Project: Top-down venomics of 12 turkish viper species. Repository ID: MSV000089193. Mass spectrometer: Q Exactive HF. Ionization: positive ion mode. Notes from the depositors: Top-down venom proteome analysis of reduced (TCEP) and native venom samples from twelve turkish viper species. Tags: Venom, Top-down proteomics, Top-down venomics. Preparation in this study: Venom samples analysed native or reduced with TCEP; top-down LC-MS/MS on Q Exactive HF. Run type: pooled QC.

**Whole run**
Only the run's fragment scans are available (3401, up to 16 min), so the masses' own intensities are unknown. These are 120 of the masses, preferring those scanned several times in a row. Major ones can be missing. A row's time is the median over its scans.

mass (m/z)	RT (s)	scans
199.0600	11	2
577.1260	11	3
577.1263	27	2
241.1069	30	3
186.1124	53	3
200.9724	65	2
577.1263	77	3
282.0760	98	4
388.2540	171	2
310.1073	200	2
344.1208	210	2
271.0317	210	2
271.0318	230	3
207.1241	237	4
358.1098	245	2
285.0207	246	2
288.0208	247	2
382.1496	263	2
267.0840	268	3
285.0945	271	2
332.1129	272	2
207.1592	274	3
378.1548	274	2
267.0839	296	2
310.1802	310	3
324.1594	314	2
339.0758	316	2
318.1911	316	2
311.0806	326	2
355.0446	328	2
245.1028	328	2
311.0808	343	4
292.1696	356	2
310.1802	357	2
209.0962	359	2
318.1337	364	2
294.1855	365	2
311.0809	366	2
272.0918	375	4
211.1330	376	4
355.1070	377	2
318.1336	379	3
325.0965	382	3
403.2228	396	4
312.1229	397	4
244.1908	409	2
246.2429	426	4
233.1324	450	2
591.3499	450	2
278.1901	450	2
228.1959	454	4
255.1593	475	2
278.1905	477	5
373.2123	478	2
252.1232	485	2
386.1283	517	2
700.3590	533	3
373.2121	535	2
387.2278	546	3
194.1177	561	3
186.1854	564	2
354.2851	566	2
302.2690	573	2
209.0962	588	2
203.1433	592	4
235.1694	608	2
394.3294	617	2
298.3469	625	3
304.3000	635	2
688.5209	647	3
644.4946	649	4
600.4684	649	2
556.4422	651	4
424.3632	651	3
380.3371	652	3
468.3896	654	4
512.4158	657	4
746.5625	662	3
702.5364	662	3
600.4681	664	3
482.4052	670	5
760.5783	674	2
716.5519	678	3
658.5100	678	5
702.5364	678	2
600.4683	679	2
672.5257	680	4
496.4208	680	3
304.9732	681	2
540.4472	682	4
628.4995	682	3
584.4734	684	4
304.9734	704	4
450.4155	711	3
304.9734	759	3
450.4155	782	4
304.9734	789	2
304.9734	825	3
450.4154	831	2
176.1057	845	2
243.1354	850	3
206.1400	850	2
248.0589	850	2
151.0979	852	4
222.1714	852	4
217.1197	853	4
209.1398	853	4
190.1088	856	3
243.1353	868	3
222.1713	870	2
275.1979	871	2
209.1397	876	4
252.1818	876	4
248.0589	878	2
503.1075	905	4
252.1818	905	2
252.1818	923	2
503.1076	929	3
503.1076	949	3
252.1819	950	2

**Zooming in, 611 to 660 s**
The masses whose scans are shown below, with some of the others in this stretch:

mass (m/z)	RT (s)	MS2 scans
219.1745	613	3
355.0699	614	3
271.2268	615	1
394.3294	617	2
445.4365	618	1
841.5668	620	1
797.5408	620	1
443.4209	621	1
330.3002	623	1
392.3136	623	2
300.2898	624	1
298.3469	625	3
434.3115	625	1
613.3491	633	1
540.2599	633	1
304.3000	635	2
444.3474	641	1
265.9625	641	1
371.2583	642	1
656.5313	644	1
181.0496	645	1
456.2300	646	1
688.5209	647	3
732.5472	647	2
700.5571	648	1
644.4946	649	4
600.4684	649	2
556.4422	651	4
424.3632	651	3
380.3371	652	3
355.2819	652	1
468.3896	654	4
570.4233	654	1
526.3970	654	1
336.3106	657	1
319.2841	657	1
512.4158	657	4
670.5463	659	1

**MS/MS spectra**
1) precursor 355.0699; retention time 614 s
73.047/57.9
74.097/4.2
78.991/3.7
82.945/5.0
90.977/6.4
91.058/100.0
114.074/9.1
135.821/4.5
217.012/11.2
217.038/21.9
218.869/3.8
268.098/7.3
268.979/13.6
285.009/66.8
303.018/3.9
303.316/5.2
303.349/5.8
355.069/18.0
Reads as siloxane background ion.

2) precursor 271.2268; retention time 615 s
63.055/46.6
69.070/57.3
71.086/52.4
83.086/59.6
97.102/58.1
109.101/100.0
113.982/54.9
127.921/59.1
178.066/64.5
Best ion formula, uncertain: C16H31O3+.
Assigned peaks:
  109.101: C8H13+
  97.102: C7H13+
  83.086: C6H11+
  71.086: C5H11+
  69.070: C5H9+

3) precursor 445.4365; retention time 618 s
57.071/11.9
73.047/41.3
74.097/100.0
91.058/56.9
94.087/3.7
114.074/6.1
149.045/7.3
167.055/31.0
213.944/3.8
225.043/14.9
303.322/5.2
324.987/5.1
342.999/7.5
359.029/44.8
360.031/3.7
By mass alone: 74.097 C4H12N+, 57.071 C4H9+.

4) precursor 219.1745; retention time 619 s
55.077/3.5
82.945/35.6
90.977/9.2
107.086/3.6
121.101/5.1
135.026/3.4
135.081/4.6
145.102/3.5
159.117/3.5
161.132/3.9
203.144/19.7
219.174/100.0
The ion is C15H23O+. A better scan would help confirm this.

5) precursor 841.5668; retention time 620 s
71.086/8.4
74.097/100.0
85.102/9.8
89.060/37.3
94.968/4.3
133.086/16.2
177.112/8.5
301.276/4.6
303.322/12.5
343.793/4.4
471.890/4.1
By mass alone: 89.060 C4H9O2+, 85.102 C6H13+, 74.097 C4H12N+, 71.086 C5H11+. Commonly read as 89.060 (polyethylene glycol unit), though other structures fit.

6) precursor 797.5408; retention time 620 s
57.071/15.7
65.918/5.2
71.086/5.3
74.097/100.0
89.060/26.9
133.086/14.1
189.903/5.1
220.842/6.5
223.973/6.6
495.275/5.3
By mass alone: 133.086 C6H13O3+, 89.060 C4H9O2+, 74.097 C4H12N+, 71.086 C5H11+, 57.071 C4H9+. Commonly read as 89.060 (polyethylene glycol unit), though other structures fit.

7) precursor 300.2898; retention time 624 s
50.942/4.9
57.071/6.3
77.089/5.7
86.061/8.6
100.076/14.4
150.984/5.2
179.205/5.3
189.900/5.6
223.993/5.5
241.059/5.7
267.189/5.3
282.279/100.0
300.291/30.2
A weak lead: SPB 18:1;O2, C18H37NO2, [M+H]+.
Assigned peaks:
  300.291: C18H38NO2+ precursor
  282.279: C18H36NO+ (H2O lost)
  100.076: C5H10NO+
  86.061: C4H8NO+
  57.071: C4H9+

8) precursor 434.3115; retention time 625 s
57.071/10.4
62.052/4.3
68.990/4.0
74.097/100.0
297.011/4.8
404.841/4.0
Best ion formula, uncertain: C22H44NO7+.
Assigned peaks:
  74.097: C4H12N+
  57.071: C4H9+

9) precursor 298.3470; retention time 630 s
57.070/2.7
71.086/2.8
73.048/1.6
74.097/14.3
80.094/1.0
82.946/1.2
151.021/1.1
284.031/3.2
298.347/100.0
The ion is C20H44N+. Likely class: Organonitrogen compounds.
Assigned peaks:
  298.347: C20H44N+ precursor
  74.097: C4H12N+
  71.086: C5H11+
  57.070: C4H9+

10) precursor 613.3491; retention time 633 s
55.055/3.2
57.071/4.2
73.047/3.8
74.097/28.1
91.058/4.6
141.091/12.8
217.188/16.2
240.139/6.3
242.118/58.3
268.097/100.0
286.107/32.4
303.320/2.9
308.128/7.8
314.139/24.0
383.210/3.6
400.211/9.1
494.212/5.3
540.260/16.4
By mass alone: 74.097 C4H12N+. Candidate ion formulas, none certain: C34H49N2O8+, score 0.20.

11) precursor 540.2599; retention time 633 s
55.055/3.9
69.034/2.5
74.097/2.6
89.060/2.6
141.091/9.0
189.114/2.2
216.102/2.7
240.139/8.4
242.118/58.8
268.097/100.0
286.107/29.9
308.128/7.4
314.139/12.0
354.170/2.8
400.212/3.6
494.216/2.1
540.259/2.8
Candidate ion formulas, none certain: C30H38NO8+, score 0.74. Under C30H38NO8+: fragment formulas: 314.139 C18H20NO4+, 308.128 C19H18NO3+, 286.107 C16H16NO4+, 268.097 C16H14NO3+, 242.118 C15H16NO2+, 240.139 C16H18NO+, 141.091 C8H13O2+.

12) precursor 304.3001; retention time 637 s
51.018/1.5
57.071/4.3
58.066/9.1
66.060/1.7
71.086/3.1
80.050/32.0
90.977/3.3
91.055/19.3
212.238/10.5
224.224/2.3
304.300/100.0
Tentatively Benzododecinium, CCCCCCCCCCCC[N+](C)(C)Cc1ccccc1 or a related isomer (C21H38N, [M]+).
Assigned peaks:
  304.300: C21H38N+ precursor
  212.238: C14H30N+ (C7H8 lost)
  91.055: C7H7+
  80.050: C5H6N+
  71.086: C5H11+
  58.066: C3H8N+
  57.071: C4H9+

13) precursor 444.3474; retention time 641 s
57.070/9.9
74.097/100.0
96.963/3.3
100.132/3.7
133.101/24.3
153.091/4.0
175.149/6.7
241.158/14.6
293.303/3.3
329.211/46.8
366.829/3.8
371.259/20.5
Ion C28H46NO3+, likely [M+H]+ of C28H45NO3; structure open.
Possible structures for C28H45NO3 [M+H]+ (probability):
  CC(C)CNC(=O)CCC(C)C1CCC2C3C(=O)CC4CC(=O)CCC4(C)C3CCC12C (in silico): 15%
  CC1CC2NC(=O)C=CC2(C)C2CCC3(C)C(C(C)CCC(=O)OC(C)(C)C)CCC3C12: 3%
  none of these: 82%
Assigned peaks:
  371.259: C24H35O3+ (C4H11N lost)
  329.211: C21H29O3+
  175.149: C13H19+
  153.091: C9H13O2+
  133.101: C10H13+
  74.097: C4H12N+
  57.070: C4H9+

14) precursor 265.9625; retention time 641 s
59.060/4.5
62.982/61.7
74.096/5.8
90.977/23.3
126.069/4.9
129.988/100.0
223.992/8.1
Reads as inorganic or metal-containing ion.

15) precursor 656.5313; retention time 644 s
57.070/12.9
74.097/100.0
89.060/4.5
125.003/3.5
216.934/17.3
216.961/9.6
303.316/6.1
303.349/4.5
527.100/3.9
By mass alone: 74.097 C4H12N+, 57.070 C4H9+.

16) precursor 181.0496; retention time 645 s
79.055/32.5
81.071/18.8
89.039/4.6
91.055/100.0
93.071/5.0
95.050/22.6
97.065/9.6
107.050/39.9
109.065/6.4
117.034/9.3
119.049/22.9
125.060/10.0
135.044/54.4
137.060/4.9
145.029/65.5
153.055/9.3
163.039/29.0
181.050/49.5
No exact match. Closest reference: Cantharidin, CC12C(=O)OC(=O)C1(C)C1CCC2O1 ([M+H]+ 197.0808), shifted by -16.0313 (-CH4). (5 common, 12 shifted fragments) Formula C9H8O4, [M+H]+. Treat the relationship as a lead only.
Assigned peaks:
  181.050: C9H9O4+ precursor
  163.039: C9H7O3+ (H2O lost)
  153.055: C8H9O3+ (CO lost)
  137.060: C8H9O2+ (CO2 lost)
  135.044: C8H7O2+ (CH2O2 lost)
  125.060: C7H9O2+ (C2O2 lost)
  117.034: C8H5O+ (CH2O2 + H2O lost)
  109.065: C7H9O+ (C2O3 lost)
  107.050: C7H7O+ (C2H2O3 lost)
  95.050: C6H7O+ (C3H2O3 lost)
  93.071: C7H9+ (C2O4 lost)
  91.055: C7H7+ (C2H2O4 lost)
  89.039: C7H5+ (C2H4O4 lost)
  81.071: C6H9+ (C3O4 lost)
  79.055: C6H7+

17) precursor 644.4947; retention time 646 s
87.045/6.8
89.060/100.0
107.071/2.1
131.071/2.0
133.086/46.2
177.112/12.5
Ion C32H70NO11+, likely [M+NH4]+ of C32H66O11; structure open.
Possible structures for C32H66O11 [M+NH4]+ (probability):
  CCCCCCCCCCCCOCCOCCOCCOCCOCCOCCOCCOCCOCCOCCO: 37%
  CC(C)CC(C)CC(CC(C)C)OCCOCCOCCOCCOCCOCCOCCOCCOCCOCCO: 6%
  CCCCCCCCCCC(C)OCCOCCOCCOCCOCCOCCOCCOCCOCCOCCO (in silico): 4%
  none of these: 53%
Assigned peaks:
  177.112: C8H17O4+
  133.086: C6H13O3+
  89.060: C4H9O2+
  87.045: C4H7O2+

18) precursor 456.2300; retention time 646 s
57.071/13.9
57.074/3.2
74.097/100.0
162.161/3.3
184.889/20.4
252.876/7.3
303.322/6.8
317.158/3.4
By mass alone: 74.097 C4H12N+, 57.071 C4H9+. Candidate ion formulas, none certain: C25H31FN3O4+, score 0.18.

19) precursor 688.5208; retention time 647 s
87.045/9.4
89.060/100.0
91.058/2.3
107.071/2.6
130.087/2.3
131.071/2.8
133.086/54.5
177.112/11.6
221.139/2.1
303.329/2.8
Ion C34H74NO12+, likely [M+NH4]+ of C34H70O12; structure open. Likely class: Organooxygen compounds.
Possible structures for C34H70O12 [M+NH4]+ (probability):
  CCCCCCCCCCCCOCCOCCOCCOCCOCCOCCOCCOCCOCCOCCOCCO: 36%
  CCCCCCCCCCC(C)OCCOCCOCCOCCOCCOCCOCCOCCOCCOCCOCCO (in silico): 4%
  none of these: 60%
Assigned peaks:
  177.112: C8H17O4+
  133.086: C6H13O3+
  89.060: C4H9O2+
  87.045: C4H7O2+

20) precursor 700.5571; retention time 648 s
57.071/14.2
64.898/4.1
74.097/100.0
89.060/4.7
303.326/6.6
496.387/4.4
By mass alone: 74.097 C4H12N+, 57.071 C4H9+.

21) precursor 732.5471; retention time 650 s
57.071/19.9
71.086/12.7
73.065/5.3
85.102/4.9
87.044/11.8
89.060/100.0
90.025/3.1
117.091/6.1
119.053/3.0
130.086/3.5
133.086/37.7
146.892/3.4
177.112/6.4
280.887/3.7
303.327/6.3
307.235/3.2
Tentatively CCCCCCCCCCCCOCCOCCOCCOCCOCCOCCOCCOCCOCCOCCOCCOCCO or a related isomer (C36H74O13, [M+NH4]+). Likely class: Organooxygen compounds.
Assigned peaks:
  133.086: C6H13O3+
  117.091: C6H13O2+
  89.060: C4H9O2+
  87.044: C4H7O2+
  85.102: C6H13+
  73.065: C4H9O+
  71.086: C5H11+
  57.071: C4H9+

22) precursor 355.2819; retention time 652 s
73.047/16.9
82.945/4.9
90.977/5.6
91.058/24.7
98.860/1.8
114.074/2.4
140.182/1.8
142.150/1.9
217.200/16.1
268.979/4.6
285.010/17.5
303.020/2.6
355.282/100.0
Reads as siloxane background ion.

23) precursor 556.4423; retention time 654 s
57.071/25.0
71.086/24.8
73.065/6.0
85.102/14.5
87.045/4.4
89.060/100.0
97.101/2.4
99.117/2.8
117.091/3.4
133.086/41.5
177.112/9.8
Likely Octaethylene glycol monododecyl ether, CCCCCCCCCCCCOCCOCCOCCOCCOCCOCCOCCOCCO or a close isomer (C28H58O9, [M+NH4]+). Likely class: Organooxygen compounds.
Assigned peaks:
  177.112: C8H17O4+
  133.086: C6H13O3+
  89.060: C4H9O2+
  87.045: C4H7O2+
  85.102: C6H13+
  73.065: C4H9O+
  71.086: C5H11+
  57.071: C4H9+

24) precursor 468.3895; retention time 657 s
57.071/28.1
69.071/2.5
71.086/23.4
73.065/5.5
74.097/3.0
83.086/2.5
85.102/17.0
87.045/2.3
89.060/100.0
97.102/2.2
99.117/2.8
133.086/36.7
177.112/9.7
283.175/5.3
Tentatively Hexaethylene glycol monododecyl ether, CCCCCCCCCCCCOCCOCCOCCOCCOCCOCCO or a related isomer (C24H50O7, [M+NH4]+). Likely class: Organooxygen compounds.
Assigned peaks:
  283.175: C12H27O7+
  85.102: C6H13+
  73.065: C4H9O+
  71.086: C5H11+
  57.071: C4H9+

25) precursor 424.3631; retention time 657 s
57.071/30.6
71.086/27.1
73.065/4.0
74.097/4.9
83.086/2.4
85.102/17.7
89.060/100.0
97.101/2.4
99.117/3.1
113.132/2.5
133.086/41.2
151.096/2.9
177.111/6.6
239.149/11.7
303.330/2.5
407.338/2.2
Tentatively Laureth-5, CCCCCCCCCCCCOCCOCCOCCOCCOCCO or a related isomer (C22H46O6, [M+NH4]+). Likely class: Organooxygen compounds.
Assigned peaks:
  239.149: C10H23O6+
  85.102: C6H13+
  71.086: C5H11+
  57.071: C4H9+

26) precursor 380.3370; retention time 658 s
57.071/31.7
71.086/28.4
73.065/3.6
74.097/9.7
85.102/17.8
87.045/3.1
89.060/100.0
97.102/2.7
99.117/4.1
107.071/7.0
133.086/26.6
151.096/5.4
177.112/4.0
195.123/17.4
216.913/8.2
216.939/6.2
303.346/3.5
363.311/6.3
Likely 3,6,9,12-Tetraoxatetracosan-1-ol, CCCCCCCCCCCCOCCOCCOCCOCCO or a close isomer (C20H42O5, [M+NH4]+).
Assigned peaks:
  363.311: C20H43O5+ (NH3 lost)
  195.123: C8H19O5+
  151.096: C6H15O4+
  107.071: C4H11O3+
  99.117: C7H15+
  85.102: C6H13+
  71.086: C5H11+
  57.071: C4H9+

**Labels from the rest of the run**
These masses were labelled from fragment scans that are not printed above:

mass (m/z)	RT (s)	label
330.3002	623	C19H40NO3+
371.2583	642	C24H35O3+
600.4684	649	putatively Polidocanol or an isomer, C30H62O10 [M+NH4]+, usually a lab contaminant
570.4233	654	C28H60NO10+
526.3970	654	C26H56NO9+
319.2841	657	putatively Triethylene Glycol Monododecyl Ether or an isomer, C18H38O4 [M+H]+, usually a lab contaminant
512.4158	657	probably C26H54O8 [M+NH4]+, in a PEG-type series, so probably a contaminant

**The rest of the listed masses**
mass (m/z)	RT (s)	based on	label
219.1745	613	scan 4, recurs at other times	probably C15H23O+ (perhaps background, or a peak's tail)
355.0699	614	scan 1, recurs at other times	probably a siloxane background ion (perhaps background, or a peak's tail)
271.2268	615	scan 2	tentatively C16H31O3+
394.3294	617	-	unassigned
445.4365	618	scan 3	unassigned
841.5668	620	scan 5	unassigned
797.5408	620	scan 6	unassigned
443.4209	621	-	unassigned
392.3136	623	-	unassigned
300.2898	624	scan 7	tentatively SPB 18:1;O2, C18H37NO2 [M+H]+
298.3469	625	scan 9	C20H44N+
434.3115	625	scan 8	tentatively C22H44NO7+
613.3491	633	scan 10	unassigned
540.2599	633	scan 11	unassigned
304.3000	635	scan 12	tentatively Benzododecinium or an isomer, C21H38N [M]+, usually a lab contaminant
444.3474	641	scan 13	probably C28H45NO3 [M+H]+
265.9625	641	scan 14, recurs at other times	probably an inorganic or metal-containing ion (perhaps background, or a peak's tail)
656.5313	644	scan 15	unassigned
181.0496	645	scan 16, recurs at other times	probably C9H8O4 [M+H]+ (perhaps background, or a peak's tail)
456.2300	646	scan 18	unassigned
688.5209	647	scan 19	probably C34H70O12 [M+NH4]+, in a PEG-type series, so probably a contaminant
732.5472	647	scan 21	tentatively CCCCCCCCCCCCOCCOCCOCCOCCOCCOCCOCCOCCOCCOCCOCCOCCO or an isomer, C36H74O13 [M+NH4]+, usually a lab contaminant
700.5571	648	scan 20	unassigned
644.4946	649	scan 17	probably C32H66O11 [M+NH4]+, in a PEG-type series, so probably a contaminant
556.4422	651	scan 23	likely Octaethylene glycol monododecyl ether or an isomer, C28H58O9 [M+NH4]+, usually a lab contaminant
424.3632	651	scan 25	tentatively Laureth-5 or an isomer, C22H46O6 [M+NH4]+, usually a lab contaminant
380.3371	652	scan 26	likely 3,6,9,12-Tetraoxatetracosan-1-ol or an isomer, C20H42O5 [M+NH4]+, usually a lab contaminant
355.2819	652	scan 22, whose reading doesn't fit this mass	unassigned
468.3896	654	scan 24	tentatively Hexaethylene glycol monododecyl ether or an isomer, C24H50O7 [M+NH4]+, usually a lab contaminant
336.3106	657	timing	probably [M+NH4]+ of the molecule that gives 319.2841 (putatively Triethylene Glycol Monododecyl Ether or an isomer), usually a lab contaminant
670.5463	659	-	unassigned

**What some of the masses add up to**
- At 657 s, 2 masses probably come from one molecule, putatively Triethylene Glycol Monododecyl Ether or an isomer (C18H38O4), usually a lab contaminant: 319.2841 [M+H]+ and 336.3106 [M+NH4]+.